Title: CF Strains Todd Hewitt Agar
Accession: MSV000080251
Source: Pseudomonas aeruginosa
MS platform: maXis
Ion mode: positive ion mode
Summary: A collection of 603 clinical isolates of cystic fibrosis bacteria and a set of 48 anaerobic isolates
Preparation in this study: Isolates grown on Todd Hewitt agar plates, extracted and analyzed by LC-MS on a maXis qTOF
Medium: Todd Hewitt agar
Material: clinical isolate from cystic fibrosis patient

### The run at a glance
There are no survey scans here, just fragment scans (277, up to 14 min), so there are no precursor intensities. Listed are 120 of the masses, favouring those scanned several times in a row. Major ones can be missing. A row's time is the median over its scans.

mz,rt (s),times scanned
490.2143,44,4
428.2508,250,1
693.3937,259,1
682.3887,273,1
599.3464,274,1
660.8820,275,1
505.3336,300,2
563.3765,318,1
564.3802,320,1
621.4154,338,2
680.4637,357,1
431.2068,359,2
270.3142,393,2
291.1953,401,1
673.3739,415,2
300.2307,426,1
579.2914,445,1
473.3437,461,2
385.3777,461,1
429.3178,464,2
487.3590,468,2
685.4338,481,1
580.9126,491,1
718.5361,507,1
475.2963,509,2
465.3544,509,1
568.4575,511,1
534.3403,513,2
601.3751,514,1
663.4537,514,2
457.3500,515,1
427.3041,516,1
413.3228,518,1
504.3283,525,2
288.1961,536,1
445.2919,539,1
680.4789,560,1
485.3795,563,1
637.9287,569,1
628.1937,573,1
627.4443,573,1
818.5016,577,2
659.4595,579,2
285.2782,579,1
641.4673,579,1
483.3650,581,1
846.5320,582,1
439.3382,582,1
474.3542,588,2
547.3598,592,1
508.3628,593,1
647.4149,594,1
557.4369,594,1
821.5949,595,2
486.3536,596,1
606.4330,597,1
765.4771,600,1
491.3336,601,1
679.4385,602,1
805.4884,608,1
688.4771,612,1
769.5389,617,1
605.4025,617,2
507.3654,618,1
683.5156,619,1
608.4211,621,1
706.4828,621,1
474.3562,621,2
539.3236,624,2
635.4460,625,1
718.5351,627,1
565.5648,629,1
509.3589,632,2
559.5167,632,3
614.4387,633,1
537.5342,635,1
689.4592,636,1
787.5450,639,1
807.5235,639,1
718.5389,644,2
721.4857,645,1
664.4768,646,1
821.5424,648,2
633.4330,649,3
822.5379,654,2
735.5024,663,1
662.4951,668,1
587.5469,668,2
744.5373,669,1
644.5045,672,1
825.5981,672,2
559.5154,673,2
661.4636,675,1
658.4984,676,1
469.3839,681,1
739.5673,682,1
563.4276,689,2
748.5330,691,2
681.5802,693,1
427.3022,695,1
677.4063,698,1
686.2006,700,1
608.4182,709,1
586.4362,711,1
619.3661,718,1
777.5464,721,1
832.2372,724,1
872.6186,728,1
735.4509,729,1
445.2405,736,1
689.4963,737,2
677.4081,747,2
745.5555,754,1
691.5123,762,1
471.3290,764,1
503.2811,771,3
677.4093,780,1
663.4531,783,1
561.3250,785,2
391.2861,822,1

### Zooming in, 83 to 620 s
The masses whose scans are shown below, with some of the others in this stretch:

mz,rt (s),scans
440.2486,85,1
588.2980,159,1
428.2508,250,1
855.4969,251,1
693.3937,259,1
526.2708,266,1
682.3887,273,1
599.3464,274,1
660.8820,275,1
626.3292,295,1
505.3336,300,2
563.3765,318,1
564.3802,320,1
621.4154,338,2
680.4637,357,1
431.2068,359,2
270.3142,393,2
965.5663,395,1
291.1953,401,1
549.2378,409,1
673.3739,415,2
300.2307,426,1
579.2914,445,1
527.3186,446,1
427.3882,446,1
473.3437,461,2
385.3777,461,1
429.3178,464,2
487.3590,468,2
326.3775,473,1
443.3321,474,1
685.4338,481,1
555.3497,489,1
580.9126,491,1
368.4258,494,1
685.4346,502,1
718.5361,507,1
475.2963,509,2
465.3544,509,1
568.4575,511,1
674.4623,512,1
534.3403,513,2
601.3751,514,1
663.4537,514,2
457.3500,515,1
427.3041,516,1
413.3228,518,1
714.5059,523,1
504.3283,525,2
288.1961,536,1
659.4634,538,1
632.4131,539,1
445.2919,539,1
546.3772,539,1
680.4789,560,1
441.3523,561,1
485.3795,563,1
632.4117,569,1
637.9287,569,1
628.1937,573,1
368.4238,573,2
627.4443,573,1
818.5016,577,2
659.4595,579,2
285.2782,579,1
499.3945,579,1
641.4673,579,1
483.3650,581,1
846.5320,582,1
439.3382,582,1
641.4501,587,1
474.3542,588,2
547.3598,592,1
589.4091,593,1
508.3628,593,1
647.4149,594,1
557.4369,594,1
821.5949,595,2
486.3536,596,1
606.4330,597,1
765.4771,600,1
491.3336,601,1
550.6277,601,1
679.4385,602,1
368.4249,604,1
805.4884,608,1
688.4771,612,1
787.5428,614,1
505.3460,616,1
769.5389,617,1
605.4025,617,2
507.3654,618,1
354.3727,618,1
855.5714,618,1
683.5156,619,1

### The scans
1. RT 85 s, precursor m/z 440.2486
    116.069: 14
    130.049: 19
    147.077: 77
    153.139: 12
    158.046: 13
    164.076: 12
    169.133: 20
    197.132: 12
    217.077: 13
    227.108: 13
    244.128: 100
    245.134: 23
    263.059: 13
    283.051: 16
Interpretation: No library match. No confident formula. Small ions: 153.139 C9H17N2+, 130.049 C5H8NO3+, 116.069 C5H10NO2+.

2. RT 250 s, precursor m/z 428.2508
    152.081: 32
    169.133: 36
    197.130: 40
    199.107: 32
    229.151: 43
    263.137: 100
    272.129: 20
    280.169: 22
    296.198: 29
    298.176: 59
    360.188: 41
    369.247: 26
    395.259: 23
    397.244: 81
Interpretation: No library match. No confident formula. Precursor loses C5H8 to 360.188.

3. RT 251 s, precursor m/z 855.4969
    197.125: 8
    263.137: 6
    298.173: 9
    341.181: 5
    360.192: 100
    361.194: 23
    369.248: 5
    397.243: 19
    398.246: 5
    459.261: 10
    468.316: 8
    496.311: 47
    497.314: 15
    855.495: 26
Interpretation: Best ion formula, uncertain: C43H67N8O10+. A better scan would help confirm this.
Chance of each structure for C43H66N8O10 [M+H]+:
  15% CC(C)C(NC(=O)C(NC(=O)C1CCCN1C(=O)C(N)C(C)O)C(C)C)C(=O)NC(C(=O)N1CCCC1C(=O)N1CCCC1C(=O)NC(Cc1ccccc1)C(=O)O)C(C)C
  85% not listed

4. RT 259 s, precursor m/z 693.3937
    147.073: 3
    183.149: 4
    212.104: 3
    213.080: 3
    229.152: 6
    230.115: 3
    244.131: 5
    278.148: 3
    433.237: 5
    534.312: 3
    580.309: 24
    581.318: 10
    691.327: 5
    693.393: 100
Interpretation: Likely formula C35H54N6O7 ([M+Na]+, ion C35H54N6NaO7+). Another ion of the same compound would help confirm this.
Peak formulas, by exact mass:
  183.149 C10H19N2O+
  229.152 C9H22N2NaO3+
  693.393 C35H54N6NaO7+ precursor

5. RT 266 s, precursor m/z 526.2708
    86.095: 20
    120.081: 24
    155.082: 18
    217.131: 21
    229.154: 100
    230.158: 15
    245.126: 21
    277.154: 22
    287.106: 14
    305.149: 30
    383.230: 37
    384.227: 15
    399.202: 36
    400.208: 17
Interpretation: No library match. No confident formula. Small ions: 120.081 C8H10N+, 86.095 C5H12N+. Often a marker: 120.081 (phenylalanine immonium), 86.095 (leucine or isoleucine immonium); isomers are possible.

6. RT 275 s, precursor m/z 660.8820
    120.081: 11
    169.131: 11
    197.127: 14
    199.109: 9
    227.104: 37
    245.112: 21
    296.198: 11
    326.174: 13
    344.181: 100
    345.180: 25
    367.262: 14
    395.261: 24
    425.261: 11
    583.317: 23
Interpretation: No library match. No confident formula. Small ions: 120.081 C8H10N+.

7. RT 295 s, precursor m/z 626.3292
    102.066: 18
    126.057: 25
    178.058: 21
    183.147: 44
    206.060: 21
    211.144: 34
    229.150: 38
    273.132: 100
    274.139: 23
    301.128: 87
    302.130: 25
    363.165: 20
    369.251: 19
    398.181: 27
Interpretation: Likely formula C31H43N7O7 ([M+H]+, ion C31H44N7O7+). A better scan would help confirm this.
Peak formulas, by exact mass:
  102.066 C3H8N3O+
  206.060 C14H8NO+
  211.144 C11H19N2O2+
  363.165 C17H23N4O5+
  398.181 C20H24N5O4+

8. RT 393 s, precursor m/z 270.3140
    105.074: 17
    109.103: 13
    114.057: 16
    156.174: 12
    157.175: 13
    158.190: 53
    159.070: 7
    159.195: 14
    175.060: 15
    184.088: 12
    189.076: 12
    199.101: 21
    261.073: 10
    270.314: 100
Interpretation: Composition C18H40N+; not identified further. A better scan would help confirm this.

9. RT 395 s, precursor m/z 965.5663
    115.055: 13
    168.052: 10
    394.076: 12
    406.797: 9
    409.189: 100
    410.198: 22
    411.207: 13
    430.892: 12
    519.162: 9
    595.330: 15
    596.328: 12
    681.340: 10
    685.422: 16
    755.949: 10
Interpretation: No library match. No confident formula. Small ions: 115.055 C9H7+.

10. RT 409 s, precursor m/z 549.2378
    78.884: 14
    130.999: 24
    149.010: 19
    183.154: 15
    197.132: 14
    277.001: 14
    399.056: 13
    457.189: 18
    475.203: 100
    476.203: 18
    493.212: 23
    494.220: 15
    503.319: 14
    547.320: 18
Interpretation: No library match. No confident formula.

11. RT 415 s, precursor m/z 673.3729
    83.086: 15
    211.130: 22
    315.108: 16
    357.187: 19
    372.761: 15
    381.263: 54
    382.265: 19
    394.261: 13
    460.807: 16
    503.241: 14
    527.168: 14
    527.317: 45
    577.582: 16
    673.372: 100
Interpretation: [M+Na]+ of C32H58O13; a weak lead is Rha-Rha-C10-C10, CCCCCCCC(CC(=O)O)OC(=O)CC(CCCCCCC)OC1OC(C)C(O)C(O)C1OC1OC(C)C(O)C(O)C1O or something close to it. A better scan would help confirm this.
Peak formulas, by exact mass:
  83.086 C6H11+
  211.130 C10H20NaO3+
  315.108 C14H19O8+
  503.241 C22H40NaO11+
  527.317 C26H48NaO9+
  673.372 C32H58NaO13+ precursor

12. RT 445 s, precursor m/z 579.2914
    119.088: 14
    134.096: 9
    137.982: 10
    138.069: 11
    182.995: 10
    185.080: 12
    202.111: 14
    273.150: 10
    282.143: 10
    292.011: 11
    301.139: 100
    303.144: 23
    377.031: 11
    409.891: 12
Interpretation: Best ion formula, uncertain: C32H44NaO8+. A better scan would help confirm this.
Peak formulas, by exact mass:
  185.080 C9H13O4+
  273.150 C17H21O3+
  301.139 C16H22NaO4+

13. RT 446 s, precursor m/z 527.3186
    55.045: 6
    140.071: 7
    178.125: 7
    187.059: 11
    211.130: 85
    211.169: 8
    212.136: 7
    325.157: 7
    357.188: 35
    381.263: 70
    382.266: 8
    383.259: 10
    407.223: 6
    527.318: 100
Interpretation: [M+Na]+ of C26H48O9; a weak lead is Rha-C10-C10, CCCCCCCC(CC(=O)O)OC(=O)CC(CCCCCCC)OC1OC(C)C(O)C(O)C1O or something close to it.
Peak formulas, by exact mass:
  187.059 C8H11O5+
  211.130 C10H20NaO3+
  211.169 C13H23O2+
  381.263 C22H37O5+
  383.259 C25H35O3+
  527.318 C26H48NaO9+ precursor

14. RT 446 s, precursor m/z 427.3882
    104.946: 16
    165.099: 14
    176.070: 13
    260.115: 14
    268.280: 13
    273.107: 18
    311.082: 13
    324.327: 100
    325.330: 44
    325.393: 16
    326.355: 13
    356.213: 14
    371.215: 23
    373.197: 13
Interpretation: Composition C25H51N2O3+; not identified further. A better scan would help confirm this. Some main peaks are unassigned, so the spectrum may be mixed.

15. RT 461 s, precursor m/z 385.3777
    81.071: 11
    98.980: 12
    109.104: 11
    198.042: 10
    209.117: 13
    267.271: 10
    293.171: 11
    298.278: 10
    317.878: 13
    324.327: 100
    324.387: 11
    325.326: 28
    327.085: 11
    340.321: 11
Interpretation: Best ion formula, uncertain: C23H49N2O2+. A better scan would help confirm this.

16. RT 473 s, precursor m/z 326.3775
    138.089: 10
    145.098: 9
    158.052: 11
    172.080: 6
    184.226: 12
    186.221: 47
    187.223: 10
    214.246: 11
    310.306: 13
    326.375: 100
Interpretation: [M]+ of C22H48N; a weak lead is Didecyl-dimethylammonium, CCCCCCCCCC[N+](C)(C)CCCCCCCCCC or something close to it.

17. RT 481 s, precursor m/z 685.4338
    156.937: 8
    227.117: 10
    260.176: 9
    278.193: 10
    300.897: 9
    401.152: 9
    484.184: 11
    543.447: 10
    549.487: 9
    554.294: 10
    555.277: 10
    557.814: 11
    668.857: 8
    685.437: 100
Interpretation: Composition C42H63NaO4P+; not identified further. Another ion of the same compound would help confirm this.

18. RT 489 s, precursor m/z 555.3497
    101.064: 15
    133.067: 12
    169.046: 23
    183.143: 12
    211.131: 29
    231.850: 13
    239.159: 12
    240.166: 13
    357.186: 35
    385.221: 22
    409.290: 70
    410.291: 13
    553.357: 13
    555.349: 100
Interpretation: Best ion formula, uncertain: C28H52NaO9+. A better scan would help confirm this.

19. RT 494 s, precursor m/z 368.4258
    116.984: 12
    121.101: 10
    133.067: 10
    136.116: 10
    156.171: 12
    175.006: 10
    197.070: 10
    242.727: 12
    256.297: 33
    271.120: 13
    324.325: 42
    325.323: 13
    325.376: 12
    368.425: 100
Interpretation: Likely formula C25H54N ([M]+, ion C25H54N+). Some main peaks are unassigned, so the spectrum may be mixed.

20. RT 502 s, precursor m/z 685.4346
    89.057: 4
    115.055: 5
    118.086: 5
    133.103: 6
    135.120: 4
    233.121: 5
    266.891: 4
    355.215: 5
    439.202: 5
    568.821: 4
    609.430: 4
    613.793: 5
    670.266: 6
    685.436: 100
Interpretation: Composition C42H63NaO4P+; not identified further. Another ion of the same compound would help confirm this.

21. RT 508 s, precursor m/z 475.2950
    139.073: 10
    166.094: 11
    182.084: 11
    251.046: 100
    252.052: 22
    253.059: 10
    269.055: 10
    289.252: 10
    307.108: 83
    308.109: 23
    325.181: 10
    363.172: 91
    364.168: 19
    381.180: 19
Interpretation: Best ion formula, uncertain: C28H44O4P+.
Peak formulas, by exact mass:
  289.252 C20H33O+
  307.108 C16H20O4P+
  363.172 C20H28O4P+
Chance of each structure for C28H43O4P [M+H]+:
  38% CC(C)(C)CC(C)(C)c1ccc(OP(=O)(O)Oc2ccc(C(C)(C)CC(C)(C)C)cc2)cc1
  4% bis(4-tert-butylphenyl) 2-ethylhexyl phosphate, CCCCC(CC)COP(=O)(Oc1ccc(C(C)(C)C)cc1)Oc1ccc(C(C)(C)C)cc1
  58% not listed

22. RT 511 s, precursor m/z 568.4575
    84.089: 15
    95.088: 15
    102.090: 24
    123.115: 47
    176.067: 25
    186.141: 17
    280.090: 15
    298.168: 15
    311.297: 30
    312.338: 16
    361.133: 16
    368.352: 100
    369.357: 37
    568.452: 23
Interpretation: Likely formula C33H61NO6 ([M+H]+, ion C33H62NO6+). A better scan would help confirm this.
Peak formulas, by exact mass:
  123.115 C9H15+
  368.352 C23H46NO2+
  568.452 C33H62NO6+ precursor
Chance of each structure for C33H61NO6 [M+H]+:
  18% CCCCCCCCCCCCCCCCCC(=O)OCCN1C(C)(C)CC(OC(=O)CCC(=O)O)CC1(C)C (in silico)
  82% not listed

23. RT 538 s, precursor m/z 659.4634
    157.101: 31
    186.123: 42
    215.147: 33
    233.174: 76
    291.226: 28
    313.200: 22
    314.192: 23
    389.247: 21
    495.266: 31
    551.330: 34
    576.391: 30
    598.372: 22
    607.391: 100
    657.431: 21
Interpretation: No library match. No confident formula. Small ions: 157.101 C12H13+.

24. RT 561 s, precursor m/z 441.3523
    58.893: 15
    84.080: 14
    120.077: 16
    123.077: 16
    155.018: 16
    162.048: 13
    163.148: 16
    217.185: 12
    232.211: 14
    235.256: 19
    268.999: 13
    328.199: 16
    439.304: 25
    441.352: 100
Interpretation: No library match. No confident formula. Small ions: 163.148 C12H19+, 84.080 C5H10N+. Often a marker: 84.080 (lysine or pipecolate immonium); isomers are possible.

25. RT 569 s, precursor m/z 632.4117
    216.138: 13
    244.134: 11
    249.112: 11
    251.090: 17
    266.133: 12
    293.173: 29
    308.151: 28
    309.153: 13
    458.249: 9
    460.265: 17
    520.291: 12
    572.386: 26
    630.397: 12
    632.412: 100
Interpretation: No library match. No confident formula. Precursor loses C2H4O2 to 572.386.

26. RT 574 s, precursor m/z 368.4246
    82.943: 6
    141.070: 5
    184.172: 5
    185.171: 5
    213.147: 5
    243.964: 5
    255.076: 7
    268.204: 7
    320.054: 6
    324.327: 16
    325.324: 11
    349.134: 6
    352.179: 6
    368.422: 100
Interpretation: Best ion formula, uncertain: C25H54N+. A better scan would help confirm this.

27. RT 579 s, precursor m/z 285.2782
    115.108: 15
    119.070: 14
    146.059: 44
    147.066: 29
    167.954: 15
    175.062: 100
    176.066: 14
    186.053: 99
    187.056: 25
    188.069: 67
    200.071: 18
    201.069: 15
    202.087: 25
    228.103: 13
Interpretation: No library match. No confident formula.

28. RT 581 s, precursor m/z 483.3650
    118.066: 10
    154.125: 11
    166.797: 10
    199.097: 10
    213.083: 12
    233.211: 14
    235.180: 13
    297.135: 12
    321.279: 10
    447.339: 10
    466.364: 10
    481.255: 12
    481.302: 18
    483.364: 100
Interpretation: Best ion formula, uncertain: C26H52NaO6+. Another ion of the same compound would help confirm this.

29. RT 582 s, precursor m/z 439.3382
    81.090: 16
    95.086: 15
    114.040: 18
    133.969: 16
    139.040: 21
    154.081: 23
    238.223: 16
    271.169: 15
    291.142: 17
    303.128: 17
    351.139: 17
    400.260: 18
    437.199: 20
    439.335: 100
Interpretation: Best ion formula, uncertain: C24H48NaO5+. Another ion of the same compound would help confirm this.

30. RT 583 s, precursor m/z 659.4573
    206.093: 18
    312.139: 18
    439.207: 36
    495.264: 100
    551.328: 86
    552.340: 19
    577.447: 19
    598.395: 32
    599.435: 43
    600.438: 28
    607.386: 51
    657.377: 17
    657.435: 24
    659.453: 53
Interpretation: Best ion formula, uncertain: C36H64N2NaO7+. A better scan would help confirm this.

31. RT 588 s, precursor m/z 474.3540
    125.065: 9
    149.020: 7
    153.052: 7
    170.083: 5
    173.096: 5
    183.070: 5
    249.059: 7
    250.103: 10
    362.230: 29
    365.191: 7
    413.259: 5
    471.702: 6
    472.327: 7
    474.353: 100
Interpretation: Best ion formula, uncertain: C29H48NO4+. A better scan would help confirm this.

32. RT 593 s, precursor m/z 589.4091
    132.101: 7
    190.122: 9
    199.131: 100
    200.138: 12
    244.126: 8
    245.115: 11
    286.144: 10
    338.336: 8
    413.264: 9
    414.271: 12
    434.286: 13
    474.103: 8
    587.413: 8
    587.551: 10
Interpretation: Best ion formula, uncertain: C35H57O7+.
Peak formulas, by exact mass:
  199.131 C11H19O3+
  245.115 C15H17O3+

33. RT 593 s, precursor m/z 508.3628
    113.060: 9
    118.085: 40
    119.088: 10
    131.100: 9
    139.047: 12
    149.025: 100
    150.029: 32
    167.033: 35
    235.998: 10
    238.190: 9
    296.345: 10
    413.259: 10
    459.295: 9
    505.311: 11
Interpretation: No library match. No confident formula. Small ions: 118.085 C5H12NO2+.

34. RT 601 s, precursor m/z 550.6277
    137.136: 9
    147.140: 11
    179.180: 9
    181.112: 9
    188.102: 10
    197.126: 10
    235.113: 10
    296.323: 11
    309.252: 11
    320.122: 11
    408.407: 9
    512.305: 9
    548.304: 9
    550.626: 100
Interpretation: Best ion formula, uncertain: C38H80N+.

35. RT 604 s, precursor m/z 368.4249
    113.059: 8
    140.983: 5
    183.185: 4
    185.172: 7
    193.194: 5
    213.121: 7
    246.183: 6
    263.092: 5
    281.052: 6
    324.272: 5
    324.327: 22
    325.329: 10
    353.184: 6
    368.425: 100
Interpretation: Best ion formula, uncertain: C25H54N+.

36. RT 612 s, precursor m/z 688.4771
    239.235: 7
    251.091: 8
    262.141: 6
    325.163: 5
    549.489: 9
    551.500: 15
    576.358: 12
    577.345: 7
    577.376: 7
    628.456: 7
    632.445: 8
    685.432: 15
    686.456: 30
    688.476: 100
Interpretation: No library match. No confident formula. Precursor loses C2H4O2 to 628.456.

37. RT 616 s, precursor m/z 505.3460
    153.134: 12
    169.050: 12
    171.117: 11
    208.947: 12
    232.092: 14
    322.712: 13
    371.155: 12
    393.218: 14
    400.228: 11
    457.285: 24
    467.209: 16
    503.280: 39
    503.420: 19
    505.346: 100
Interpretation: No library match. No confident formula. Small ions: 171.117 C13H15+.

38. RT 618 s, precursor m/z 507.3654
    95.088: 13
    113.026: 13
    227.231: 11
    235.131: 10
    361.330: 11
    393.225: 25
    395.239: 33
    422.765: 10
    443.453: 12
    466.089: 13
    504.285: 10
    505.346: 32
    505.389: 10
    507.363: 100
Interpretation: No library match. No confident formula.

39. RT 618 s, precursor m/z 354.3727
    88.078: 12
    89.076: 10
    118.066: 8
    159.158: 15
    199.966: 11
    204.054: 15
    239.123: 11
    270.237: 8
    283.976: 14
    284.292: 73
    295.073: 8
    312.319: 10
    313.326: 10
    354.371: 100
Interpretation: [M+H]+ of C23H47NO; a weak lead is N-undecyldodecanamide, CCCCCCCCCCCNC(=O)CCCCCCCCCCC or something close to it.

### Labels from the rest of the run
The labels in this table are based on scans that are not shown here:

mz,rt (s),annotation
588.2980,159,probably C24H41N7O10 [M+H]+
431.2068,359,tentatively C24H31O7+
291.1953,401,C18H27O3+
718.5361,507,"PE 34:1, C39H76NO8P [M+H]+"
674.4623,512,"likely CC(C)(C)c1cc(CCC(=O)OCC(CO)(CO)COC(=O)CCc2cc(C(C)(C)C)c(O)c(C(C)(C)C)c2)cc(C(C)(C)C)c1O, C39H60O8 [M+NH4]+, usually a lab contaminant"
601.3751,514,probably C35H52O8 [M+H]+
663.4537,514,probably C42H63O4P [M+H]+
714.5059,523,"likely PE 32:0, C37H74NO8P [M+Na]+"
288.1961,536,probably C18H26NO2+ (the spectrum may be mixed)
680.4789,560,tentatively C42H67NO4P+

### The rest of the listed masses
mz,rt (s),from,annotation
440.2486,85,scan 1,unlabelled
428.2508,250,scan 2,unlabelled
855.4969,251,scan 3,tentatively C43H67N8O10+
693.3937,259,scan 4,probably C35H54N6O7 [M+Na]+
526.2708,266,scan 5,unlabelled
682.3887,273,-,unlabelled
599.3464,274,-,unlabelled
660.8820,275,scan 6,unlabelled
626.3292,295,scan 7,probably C31H43N7O7 [M+H]+
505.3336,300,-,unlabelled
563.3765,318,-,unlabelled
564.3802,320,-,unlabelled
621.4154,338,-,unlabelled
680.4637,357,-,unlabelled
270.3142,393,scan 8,probably C18H40N+
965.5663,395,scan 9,unlabelled
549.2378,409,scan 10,unlabelled
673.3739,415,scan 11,"tentatively Rha-Rha-C10-C10 or an isomer, C32H58O13 [M+Na]+"
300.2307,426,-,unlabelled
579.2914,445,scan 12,tentatively C32H44NaO8+
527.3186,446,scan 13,"tentatively Rha-C10-C10 or an isomer, C26H48O9 [M+Na]+"
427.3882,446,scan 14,probably C25H51N2O3+ (the spectrum may be mixed)
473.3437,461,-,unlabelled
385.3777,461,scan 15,tentatively C23H49N2O2+
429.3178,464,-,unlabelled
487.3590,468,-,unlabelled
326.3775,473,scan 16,"tentatively Didecyl-dimethylammonium or an isomer, C22H48N [M]+, usually a lab contaminant"
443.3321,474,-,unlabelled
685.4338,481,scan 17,probably C42H63NaO4P+
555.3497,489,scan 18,tentatively C28H52NaO9+
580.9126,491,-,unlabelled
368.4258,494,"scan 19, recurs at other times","probably C25H54N [M]+ (the spectrum may be mixed) (perhaps background, or a peak's tail)"
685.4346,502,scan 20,probably C42H63NaO4P+
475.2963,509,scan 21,tentatively C28H44O4P+
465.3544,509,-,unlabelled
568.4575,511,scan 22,probably C33H61NO6 [M+H]+
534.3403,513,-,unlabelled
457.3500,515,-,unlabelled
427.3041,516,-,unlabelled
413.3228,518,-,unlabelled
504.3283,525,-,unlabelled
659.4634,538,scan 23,unlabelled
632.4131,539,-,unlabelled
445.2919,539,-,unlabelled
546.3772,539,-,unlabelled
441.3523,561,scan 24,unlabelled
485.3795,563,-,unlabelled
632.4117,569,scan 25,unlabelled
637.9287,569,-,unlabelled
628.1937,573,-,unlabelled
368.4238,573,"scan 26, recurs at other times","tentatively C25H54N+ (perhaps background, or a peak's tail)"
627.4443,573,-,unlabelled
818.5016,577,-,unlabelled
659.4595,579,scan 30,tentatively C36H64N2NaO7+
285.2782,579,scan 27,unlabelled
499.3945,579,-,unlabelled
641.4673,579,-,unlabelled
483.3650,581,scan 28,tentatively C26H52NaO6+
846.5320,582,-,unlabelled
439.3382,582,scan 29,tentatively C24H48NaO5+
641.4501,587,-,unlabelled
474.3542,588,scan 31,tentatively C29H48NO4+
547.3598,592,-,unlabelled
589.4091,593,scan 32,tentatively C35H57O7+
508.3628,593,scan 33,unlabelled
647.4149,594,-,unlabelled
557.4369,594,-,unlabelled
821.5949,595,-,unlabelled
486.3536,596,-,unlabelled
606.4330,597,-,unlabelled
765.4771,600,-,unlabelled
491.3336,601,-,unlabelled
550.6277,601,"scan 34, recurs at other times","tentatively C38H80N+ (perhaps background, or a peak's tail)"
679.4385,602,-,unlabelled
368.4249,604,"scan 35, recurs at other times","tentatively C25H54N+ (perhaps background, or a peak's tail)"
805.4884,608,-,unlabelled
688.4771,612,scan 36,unlabelled
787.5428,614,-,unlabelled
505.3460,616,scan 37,unlabelled
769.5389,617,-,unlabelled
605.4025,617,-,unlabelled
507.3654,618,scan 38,unlabelled
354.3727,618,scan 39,"tentatively N-undecyldodecanamide or an isomer, C23H47NO [M+H]+"
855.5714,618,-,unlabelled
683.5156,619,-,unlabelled